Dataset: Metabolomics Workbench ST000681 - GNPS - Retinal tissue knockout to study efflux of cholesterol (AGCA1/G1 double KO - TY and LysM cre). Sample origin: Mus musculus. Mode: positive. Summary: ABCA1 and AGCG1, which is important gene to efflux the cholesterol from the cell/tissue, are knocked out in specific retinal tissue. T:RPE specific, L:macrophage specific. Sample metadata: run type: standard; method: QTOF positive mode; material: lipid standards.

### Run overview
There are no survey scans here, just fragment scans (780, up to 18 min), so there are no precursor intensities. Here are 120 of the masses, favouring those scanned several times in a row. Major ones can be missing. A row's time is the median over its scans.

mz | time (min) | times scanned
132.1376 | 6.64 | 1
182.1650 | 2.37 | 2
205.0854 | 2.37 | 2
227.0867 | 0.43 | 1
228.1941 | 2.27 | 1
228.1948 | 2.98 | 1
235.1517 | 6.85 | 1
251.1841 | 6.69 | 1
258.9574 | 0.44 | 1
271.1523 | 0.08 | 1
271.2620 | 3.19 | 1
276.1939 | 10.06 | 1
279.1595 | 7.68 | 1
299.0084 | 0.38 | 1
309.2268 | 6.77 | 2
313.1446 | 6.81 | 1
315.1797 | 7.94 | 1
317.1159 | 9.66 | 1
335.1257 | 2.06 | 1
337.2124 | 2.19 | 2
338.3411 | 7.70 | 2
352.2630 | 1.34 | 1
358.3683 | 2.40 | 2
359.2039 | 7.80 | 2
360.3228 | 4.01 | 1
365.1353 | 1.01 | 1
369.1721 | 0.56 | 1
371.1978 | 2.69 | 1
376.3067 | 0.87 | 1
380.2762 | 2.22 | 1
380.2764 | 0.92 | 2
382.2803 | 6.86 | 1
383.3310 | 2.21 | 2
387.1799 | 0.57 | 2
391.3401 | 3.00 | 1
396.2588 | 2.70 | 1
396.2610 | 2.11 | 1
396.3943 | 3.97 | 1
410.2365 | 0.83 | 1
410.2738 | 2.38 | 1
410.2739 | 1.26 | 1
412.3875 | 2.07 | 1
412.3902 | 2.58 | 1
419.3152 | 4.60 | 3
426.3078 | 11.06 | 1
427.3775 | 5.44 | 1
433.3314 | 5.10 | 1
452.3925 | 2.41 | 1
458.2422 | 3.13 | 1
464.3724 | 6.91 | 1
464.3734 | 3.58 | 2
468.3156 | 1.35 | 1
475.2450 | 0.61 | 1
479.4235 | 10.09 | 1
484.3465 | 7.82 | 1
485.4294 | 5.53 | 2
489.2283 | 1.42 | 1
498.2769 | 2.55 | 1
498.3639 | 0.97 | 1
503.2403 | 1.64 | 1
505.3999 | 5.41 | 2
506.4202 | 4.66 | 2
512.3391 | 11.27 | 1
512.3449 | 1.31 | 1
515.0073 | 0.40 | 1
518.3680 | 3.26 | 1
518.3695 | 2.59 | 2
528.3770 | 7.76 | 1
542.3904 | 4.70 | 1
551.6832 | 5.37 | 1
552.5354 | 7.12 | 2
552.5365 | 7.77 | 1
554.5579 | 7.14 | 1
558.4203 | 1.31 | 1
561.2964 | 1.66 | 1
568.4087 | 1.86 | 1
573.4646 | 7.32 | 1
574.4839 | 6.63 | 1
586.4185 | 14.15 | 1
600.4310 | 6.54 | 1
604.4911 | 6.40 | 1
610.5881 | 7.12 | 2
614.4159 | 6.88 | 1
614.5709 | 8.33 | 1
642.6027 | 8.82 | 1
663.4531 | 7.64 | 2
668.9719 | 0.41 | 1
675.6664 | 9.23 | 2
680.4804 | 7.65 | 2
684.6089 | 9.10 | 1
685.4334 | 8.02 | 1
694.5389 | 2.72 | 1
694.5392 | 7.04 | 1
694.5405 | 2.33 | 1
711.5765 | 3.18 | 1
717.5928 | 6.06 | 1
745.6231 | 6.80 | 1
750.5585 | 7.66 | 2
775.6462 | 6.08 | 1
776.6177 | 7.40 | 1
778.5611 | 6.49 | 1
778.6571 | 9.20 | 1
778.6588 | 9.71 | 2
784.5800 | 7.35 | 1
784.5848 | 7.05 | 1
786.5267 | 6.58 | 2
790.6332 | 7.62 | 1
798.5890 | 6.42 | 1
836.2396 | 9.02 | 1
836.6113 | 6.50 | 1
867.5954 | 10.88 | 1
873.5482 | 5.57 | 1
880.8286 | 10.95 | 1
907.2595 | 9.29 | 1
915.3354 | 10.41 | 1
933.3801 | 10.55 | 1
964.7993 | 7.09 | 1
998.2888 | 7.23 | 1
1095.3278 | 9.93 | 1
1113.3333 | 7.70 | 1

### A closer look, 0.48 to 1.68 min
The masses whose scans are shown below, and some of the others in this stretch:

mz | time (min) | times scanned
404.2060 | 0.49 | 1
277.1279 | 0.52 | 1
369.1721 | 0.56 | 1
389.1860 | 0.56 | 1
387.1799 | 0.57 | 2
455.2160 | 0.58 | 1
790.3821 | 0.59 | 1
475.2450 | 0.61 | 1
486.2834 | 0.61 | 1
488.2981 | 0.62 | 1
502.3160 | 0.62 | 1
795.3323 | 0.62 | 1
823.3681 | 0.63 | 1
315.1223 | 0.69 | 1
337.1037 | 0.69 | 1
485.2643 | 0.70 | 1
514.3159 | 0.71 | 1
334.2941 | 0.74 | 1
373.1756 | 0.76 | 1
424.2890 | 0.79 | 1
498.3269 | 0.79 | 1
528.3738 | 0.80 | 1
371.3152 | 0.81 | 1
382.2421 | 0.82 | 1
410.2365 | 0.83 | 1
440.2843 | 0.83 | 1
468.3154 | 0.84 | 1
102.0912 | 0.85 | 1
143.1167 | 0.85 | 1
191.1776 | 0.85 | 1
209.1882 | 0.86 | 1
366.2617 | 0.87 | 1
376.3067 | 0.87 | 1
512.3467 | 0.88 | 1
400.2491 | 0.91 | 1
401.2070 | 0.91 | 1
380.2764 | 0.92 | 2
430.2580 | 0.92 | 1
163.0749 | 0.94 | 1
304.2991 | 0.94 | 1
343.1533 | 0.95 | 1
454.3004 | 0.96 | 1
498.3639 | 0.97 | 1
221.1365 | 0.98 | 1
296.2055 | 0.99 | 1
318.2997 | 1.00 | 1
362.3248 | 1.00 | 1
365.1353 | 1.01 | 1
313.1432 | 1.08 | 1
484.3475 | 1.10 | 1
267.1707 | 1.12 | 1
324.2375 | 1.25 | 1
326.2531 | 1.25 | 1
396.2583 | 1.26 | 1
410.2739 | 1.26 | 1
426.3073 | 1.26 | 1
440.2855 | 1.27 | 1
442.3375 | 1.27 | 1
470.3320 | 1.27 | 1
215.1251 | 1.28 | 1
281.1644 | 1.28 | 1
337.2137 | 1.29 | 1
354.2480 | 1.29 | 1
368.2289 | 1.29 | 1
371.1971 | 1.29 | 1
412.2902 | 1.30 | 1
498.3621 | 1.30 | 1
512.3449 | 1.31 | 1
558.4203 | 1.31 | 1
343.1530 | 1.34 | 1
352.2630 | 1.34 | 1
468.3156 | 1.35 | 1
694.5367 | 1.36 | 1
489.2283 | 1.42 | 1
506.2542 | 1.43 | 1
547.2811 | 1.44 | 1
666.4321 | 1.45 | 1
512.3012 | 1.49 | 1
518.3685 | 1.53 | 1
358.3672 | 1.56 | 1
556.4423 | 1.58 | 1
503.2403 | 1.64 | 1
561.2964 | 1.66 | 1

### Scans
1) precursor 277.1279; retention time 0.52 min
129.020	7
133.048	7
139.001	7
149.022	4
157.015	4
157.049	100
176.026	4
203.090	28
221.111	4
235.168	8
[M+H]+ of C12H20O7, probably Triethyl citrate, CCOC(=O)CC(O)(CC(=O)OCC)C(=O)OCC.
Annotated peaks: 133.048 C5H9O4+ (loss of C7H12O3) | 149.022 C8H5O3+ | 157.049 C7H9O4+ (loss of C5H12O3) | 203.090 C9H15O5+ (loss of C3H6O2)
Ranked candidates for C12H20O7 [M+H]+: 0.72 Triethyl citrate, CCOC(=O)CC(O)(CC(=O)OCC)C(=O)OCC | 0.05 diethyl 3-hydroxy-3-(2-methoxyacetyl)pentanedioate, CCOC(=O)CC(O)(CC(=O)OCC)C(=O)COC | 0.23 something else

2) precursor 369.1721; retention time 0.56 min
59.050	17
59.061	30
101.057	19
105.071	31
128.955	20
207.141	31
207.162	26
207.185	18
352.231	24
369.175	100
Small ions: 59.061 C2H7N2+, 59.050 C3H7O+.

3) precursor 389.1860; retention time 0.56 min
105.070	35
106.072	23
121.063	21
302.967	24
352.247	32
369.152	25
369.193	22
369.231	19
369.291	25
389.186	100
Small ions: 105.070 C8H9+.

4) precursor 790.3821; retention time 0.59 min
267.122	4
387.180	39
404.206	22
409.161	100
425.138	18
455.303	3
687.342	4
Best ion formula, uncertain: C44H56NO12+. This ion alone may not settle the call.
Annotated peaks: 387.180 C22H27O6+ | 404.206 C22H30NO6+ | 425.138 C27H21O5+ | 687.342 C37H51O12+ (loss of C7H5N)

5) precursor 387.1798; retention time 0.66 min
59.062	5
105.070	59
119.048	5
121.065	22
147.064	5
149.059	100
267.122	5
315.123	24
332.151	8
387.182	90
Best ion formula, uncertain: C22H27O6+.
Annotated peaks: 105.070 C8H9+ | 119.048 C8H7O+ | 121.065 C8H9O+ | 147.064 C6H11O4+ | 149.059 C9H9O2+ | 267.122 C14H19O5+ (loss of C8H8O) | 315.123 C18H19O5+ (loss of C4H8O) | 387.182 C22H27O6+ precursor

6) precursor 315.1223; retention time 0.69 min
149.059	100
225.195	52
Tentatively Diethylene glycol dibenzoate, O=C(OCCOCCOC(=O)c1ccccc1)c1ccccc1 (C18H18O5, [M+H]+).
Annotated peaks: 149.059 C9H9O2+ (loss of C9H10O3)
Ranked candidates for C18H18O5 [M+H]+: 0.52 Diethylene glycol dibenzoate, O=C(OCCOCCOC(=O)c1ccccc1)c1ccccc1 | 0.48 something else

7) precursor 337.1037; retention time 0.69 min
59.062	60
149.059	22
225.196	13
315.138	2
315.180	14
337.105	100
Comes out with scan 6, and the two masses fit one molecule, C18H18O5, as [M+H]+ there and [M+Na]+ here. That would make the ion C18H18NaO5+.

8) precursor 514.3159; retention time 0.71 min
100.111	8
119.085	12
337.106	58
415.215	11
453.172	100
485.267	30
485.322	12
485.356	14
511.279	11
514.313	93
Small ions: 119.085 C9H11+, 100.111 C6H14N+.

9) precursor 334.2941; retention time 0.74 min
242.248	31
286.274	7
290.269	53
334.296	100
Composition C18H40NO4+; not identified further.
Annotated peaks: 242.248 C15H32NO+ (loss of C3H8O3) | 286.274 C17H36NO2+ (loss of CH4O2) | 290.269 C16H36NO3+ (loss of C2H4O) | 334.296 C18H40NO4+ precursor

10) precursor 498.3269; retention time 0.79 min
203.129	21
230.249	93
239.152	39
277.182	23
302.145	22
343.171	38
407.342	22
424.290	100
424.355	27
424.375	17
Best ion formula, uncertain: C27H48NO5S+. This spectrum alone may not be enough to confirm it.
Annotated peaks: 203.129 C10H19O4+ | 230.249 C14H32NO+ | 424.290 C24H42NO3S+ (loss of C3H6O2)

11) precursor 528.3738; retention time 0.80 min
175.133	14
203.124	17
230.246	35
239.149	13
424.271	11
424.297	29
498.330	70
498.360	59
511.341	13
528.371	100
Best ion formula, uncertain: C25H54NO10+. This spectrum alone may not be enough to confirm it.
Annotated peaks: 175.133 C9H19O3+ | 230.246 C14H32NO+ | 239.149 C10H23O6+ | 498.330 C23H48NO10+ (loss of C2H6) | 498.360 C24H52NO9+ (loss of CH2O) | 528.371 C25H54NO10+ precursor

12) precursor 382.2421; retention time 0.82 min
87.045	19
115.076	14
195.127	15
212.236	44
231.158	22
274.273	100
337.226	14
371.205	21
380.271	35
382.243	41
Small ions: 115.076 C6H11O2+, 87.045 C4H7O2+.

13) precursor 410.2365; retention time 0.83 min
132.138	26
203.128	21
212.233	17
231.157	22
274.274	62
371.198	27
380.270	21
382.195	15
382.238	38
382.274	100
Small ions: 132.138 C7H18NO+.

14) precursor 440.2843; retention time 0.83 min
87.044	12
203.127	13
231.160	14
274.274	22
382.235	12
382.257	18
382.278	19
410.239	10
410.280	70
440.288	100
Small ions: 87.044 C4H7O2+.

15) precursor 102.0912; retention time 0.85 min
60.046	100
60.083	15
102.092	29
Best ion formula, uncertain: C5H12NO+. Much of the strong signal is not assigned to this ion.

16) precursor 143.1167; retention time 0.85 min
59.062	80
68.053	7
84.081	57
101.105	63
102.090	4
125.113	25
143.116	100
Likely formula C7H14N2O ([M+H]+, ion C7H15N2O+).
Annotated peaks: 59.062 C2H7N2+ (loss of C5H8O) | 84.081 C5H10N+ (loss of C2H5NO) | 102.090 C5H12NO+ (loss of C2H3N)

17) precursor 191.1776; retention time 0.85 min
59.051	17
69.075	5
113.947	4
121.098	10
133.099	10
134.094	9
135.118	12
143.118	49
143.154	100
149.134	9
Composition C14H23+; not identified further. A better scan would help confirm this. Much of the strong signal is not assigned to this ion.

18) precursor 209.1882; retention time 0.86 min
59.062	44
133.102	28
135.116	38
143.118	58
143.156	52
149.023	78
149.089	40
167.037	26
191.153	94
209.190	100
Best ion formula, uncertain: C14H25O+. This ion alone may not settle the call. Much of the strong signal is not assigned to this ion.

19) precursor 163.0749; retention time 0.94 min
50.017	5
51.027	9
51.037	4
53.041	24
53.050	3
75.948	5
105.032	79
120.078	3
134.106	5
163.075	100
Best ion formula, uncertain: C10H11O2+. Possibly formed in the source.
Annotated peaks: 105.032 C7H5O+ (loss of C3H6O) | 163.075 C10H11O2+ precursor

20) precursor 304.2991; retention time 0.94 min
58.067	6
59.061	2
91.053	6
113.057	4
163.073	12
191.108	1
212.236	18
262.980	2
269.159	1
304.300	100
Composition C21H38N+; not identified further.
Annotated peaks: 91.053 C7H7+ | 212.236 C14H30N+ (loss of C7H8) | 304.300 C21H38N+ precursor

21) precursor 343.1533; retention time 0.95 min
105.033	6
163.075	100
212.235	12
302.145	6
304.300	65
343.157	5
[M+H]+ of C20H22O5, probably Di(propylene glycol) dibenzoate, CC(COCC(C)OC(=O)c1ccccc1)OC(=O)c1ccccc1.
Annotated peaks: 105.033 C7H5O+ benzoyl | 163.075 C10H11O2+ from *CC(C)OC(=O)c1ccccc1 | 343.157 C20H23O5+ precursor
Ranked candidates for C20H22O5 [M+H]+: 0.82 Di(propylene glycol) dibenzoate, CC(COCC(C)OC(=O)c1ccccc1)OC(=O)c1ccccc1 | 0.18 something else

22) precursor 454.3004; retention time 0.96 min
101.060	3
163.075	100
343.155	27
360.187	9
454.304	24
Tentative formulas, best first: C21H44NO9+ 0.23.

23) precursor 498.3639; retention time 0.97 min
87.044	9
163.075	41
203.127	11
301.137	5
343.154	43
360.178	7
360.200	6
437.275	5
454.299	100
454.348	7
Best ion formula, uncertain: C24H52NO9+. This spectrum alone may not be enough to confirm it.
Annotated peaks: 87.044 C4H7O2+ | 163.075 C10H11O2+ | 203.127 C10H19O4+ | 454.299 C21H44NO9+ (loss of C3H8)

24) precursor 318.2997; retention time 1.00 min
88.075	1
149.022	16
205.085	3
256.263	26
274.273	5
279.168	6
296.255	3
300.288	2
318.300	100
Composition C18H40NO3+; not identified further.
Annotated peaks: 88.075 C4H10NO+ | 256.263 C16H34NO+ (loss of C2H6O2) | 274.273 C16H36NO2+ (loss of C2H4O) | 300.288 C18H38NO2+ (loss of H2O) | 318.300 C18H40NO3+ precursor
Ranked candidates for C18H40NO3 [M]+: 0.49 dodecyl-tris(1-hydroxyethyl)azanium, CCCCCCCCCCCC[N+](C(C)O)(C(C)O)C(C)O | 0.15 dodecyl-tris(2-hydroxyethyl)azanium, CCCCCCCCCCCC[N+](CCO)(CCO)CCO | 0.36 something else

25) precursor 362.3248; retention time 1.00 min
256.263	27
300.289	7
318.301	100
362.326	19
Likely formula C20H44NO4 ([M]+, ion C20H44NO4+).
Annotated peaks: 256.263 C16H34NO+ (loss of C4H10O3) | 300.289 C18H38NO2+ (loss of C2H6O2) | 318.301 C18H40NO3+ (loss of C2H4O) | 362.326 C20H44NO4+ precursor
Ranked candidates for C20H44NO4 [M]+: 0.13 CCCCCCCCCCCC[N+](CCO)(CCO)CCOCCO (in silico) | 0.87 something else

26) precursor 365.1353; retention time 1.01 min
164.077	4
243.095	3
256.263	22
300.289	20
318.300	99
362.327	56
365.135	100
Elutes with scan 21, and together they fit one molecule, C20H22O5, as [M+H]+ there and [M+Na]+ here. The ion is then C20H22NaO5+.

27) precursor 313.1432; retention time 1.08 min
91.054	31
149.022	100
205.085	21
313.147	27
[M+H]+ of C19H20O4; probably Benzyl butyl phthalate, CCCCOC(=O)c1ccccc1C(=O)OCc1ccccc1 or a near isomer.
Annotated peaks: 91.054 C7H7+ | 149.022 C8H5O3+ (loss of C11H16O) | 205.085 C12H13O3+ (loss of C7H8O)
Ranked candidates for C19H20O4 [M+H]+: 0.45 Benzyl butyl phthalate, CCCCOC(=O)c1ccccc1C(=O)OCc1ccccc1 | 0.55 something else

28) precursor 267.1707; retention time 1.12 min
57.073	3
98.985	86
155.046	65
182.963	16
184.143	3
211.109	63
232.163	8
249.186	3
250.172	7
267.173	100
Tentatively Tributyl phosphate, CCCCOP(=O)(OCCCC)OCCCC (C12H27O4P, [M+H]+). A better scan would help confirm this.
Annotated peaks: 98.985 H4O4P+ (loss of C12H24) | 155.046 C4H12O4P+ (loss of C8H16) | 211.109 C8H20O4P+ (loss of C4H8) | 267.173 C12H28O4P+ precursor
Ranked candidates for C12H27O4P [M+H]+: 0.68 Tributyl phosphate, CCCCOP(=O)(OCCCC)OCCCC | 0.04 Triisobutyl phosphate, CC(C)COP(=O)(OCC(C)C)OCC(C)C | 0.28 something else

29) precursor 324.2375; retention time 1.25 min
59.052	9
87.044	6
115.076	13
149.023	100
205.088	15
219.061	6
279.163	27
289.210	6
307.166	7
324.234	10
Small ions: 115.076 C6H11O2+, 87.044 C4H7O2+.

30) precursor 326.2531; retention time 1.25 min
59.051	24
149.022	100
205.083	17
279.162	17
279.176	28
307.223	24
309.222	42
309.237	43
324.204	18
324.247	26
Best ion formula, uncertain: C15H36NO6+. This spectrum alone may not be enough to confirm it. Much of the strong signal is not assigned to this ion.

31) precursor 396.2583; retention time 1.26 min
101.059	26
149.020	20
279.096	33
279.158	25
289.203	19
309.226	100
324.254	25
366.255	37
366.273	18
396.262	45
Unknown.

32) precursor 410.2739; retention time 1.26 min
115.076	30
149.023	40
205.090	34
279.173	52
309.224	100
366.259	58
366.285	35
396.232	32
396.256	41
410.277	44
Precursor loses CO2 to 366.285. Small ions: 115.076 C6H11O2+.

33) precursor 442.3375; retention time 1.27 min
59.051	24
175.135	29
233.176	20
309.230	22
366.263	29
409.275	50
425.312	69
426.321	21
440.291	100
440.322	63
Precursor loses NH3 to 425.312.

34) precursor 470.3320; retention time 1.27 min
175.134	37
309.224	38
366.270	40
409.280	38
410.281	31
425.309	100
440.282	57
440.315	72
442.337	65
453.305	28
Precursor loses NH3 to 453.305, CO to 442.337, CH3NO to 425.309. Tentative formulas, best first: C26H48NO4S+ 0.09.

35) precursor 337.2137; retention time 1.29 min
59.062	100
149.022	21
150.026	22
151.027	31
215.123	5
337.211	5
Best ion formula, uncertain: C18H34KO3+. This ion alone may not settle the call. Much of the strong signal is not assigned to this ion.

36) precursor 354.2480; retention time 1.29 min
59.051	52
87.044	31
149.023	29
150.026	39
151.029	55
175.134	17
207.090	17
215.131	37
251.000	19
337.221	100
Best ion formula, uncertain: C16H36NO7+. This spectrum alone may not be enough to confirm it. Much of the strong signal is not assigned to this ion.

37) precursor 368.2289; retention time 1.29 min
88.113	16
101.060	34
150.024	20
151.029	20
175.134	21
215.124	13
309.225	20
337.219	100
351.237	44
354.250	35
Small ions: 88.113 C5H14N+.

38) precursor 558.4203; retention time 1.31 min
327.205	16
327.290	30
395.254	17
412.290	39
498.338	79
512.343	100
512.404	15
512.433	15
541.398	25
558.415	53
Best ion formula, uncertain: C27H60NO10+. This spectrum alone may not be enough to confirm it.

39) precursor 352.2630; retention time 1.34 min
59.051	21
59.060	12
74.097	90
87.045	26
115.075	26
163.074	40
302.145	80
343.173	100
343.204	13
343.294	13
Small ions: 87.045 C4H7O2+, 74.097 C4H12N+, 59.060 C2H7N2+.

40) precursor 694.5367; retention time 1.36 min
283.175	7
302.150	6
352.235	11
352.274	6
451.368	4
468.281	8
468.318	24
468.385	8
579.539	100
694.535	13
Best ion formula, uncertain: C37H77NO8P+.

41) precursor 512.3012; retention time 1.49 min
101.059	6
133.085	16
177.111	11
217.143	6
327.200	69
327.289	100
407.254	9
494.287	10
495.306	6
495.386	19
Precursor loses H2O to 494.287. Tentative formulas, best first: C23H47NO9P+ 0.61. If right, neutral C23H46NO9P, [M+H]+. Under C23H47NO9P+: assigned product ions: 494.287 C23H45NO8P+, 407.254 C20H40O6P+, 327.289 C20H39O3+, 217.143 C11H21O4+, 177.111 C8H17O4+, 133.085 C6H13O3+, 101.059 C5H9O2+.

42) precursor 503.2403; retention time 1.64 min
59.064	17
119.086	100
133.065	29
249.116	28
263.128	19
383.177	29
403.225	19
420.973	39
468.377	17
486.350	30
Small ions: 119.086 C9H11+.

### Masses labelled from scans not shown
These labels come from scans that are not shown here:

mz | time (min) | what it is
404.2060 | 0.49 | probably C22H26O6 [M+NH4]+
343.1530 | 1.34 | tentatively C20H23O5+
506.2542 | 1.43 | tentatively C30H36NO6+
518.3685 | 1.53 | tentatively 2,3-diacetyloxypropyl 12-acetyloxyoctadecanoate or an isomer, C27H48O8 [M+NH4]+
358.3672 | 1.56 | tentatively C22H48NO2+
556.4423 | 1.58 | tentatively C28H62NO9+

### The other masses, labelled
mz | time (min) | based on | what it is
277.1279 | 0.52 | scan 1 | likely Triethyl citrate, C12H20O7 [M+H]+, usually a lab contaminant
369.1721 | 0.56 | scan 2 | unknown
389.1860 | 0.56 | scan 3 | unknown
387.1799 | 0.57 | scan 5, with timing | probably [M+H]+ of the molecule that gives 404.2060 (C22H26O6)
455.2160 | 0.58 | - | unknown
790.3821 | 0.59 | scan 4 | tentatively C44H56NO12+
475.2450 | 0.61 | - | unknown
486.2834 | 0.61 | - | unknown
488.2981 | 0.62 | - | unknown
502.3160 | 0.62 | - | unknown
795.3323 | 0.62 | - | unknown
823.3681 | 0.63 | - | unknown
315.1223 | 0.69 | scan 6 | tentatively Diethylene glycol dibenzoate, C18H18O5 [M+H]+, usually a lab contaminant
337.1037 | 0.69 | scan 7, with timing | probably [M+Na]+ of the molecule that gives 315.1223 (tentatively Diethylene glycol dibenzoate), usually a lab contaminant
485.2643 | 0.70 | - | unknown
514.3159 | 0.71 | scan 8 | unknown
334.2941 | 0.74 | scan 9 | C18H40NO4+
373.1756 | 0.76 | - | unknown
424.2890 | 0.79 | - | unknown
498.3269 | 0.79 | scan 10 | tentatively C27H48NO5S+
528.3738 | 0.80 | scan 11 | tentatively C25H54NO10+
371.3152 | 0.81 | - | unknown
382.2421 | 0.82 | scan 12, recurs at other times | unknown (perhaps background, or a peak's tail)
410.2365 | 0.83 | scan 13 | unknown
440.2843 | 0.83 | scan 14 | unknown
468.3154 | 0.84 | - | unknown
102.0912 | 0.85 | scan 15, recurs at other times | tentatively C5H12NO+ (the spectrum may be mixed) (perhaps background, or a peak's tail)
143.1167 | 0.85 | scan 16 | probably C7H14N2O [M+H]+
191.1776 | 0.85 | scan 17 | probably C14H23+ (the spectrum may be mixed)
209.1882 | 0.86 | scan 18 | tentatively C14H25O+ (the spectrum may be mixed)
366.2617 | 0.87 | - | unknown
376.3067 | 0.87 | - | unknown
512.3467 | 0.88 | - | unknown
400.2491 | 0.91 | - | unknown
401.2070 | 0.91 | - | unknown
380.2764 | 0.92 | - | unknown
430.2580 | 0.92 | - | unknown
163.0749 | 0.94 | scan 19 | tentatively C10H11O2+
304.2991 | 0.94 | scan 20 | C21H38N+
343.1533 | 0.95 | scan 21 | likely Di(propylene glycol) dibenzoate, C20H22O5 [M+H]+, usually a lab contaminant
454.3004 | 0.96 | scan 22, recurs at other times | unknown (perhaps background, or a peak's tail)
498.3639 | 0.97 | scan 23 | tentatively C24H52NO9+
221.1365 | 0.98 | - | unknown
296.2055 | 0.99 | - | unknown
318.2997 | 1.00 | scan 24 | C18H40NO3+
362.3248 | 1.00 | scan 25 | probably C20H44NO4 [M]+
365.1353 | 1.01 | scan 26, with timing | probably [M+Na]+ of the molecule that gives 343.1533 (likely Di(propylene glycol) dibenzoate), usually a lab contaminant
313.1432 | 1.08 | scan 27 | likely Benzyl butyl phthalate or an isomer, C19H20O4 [M+H]+, usually a lab contaminant
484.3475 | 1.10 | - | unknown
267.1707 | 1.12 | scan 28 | tentatively Tributyl phosphate, C12H27O4P [M+H]+, usually a lab contaminant
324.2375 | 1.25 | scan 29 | unknown
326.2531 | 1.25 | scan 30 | tentatively C15H36NO6+ (the spectrum may be mixed)
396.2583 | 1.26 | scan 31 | unknown
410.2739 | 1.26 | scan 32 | unknown
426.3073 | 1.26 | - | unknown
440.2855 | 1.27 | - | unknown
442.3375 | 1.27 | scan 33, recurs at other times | unknown (perhaps background, or a peak's tail)
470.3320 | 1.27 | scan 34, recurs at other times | unknown (perhaps background, or a peak's tail)
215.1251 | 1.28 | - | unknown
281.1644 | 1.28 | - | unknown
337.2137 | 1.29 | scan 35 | tentatively C18H34KO3+ (the spectrum may be mixed)
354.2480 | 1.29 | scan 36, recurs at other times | tentatively C16H36NO7+ (the spectrum may be mixed) (perhaps background, or a peak's tail)
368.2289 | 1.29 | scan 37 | unknown
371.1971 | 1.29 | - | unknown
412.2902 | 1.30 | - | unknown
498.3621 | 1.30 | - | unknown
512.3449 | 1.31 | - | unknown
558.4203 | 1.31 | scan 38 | tentatively C27H60NO10+
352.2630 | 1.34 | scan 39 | unknown
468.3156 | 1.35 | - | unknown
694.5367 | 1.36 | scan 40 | tentatively C37H77NO8P+
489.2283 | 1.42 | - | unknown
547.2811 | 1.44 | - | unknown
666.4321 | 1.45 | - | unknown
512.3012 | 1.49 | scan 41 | unknown
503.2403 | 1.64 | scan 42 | unknown
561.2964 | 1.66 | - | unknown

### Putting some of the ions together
- At 0.49 min, 2 masses probably come from one molecule, C22H26O6: 404.2060 [M+NH4]+ and 387.1799 [M+H]+.
- At 0.69 min, 2 masses probably come from one molecule, tentatively Diethylene glycol dibenzoate (C18H18O5), usually a lab contaminant: 315.1223 [M+H]+ and 337.1037 [M+Na]+.
- At 0.95 min, 2 masses probably come from one molecule, likely Di(propylene glycol) dibenzoate (C20H22O5), usually a lab contaminant: 343.1533 [M+H]+ and 365.1353 [M+Na]+.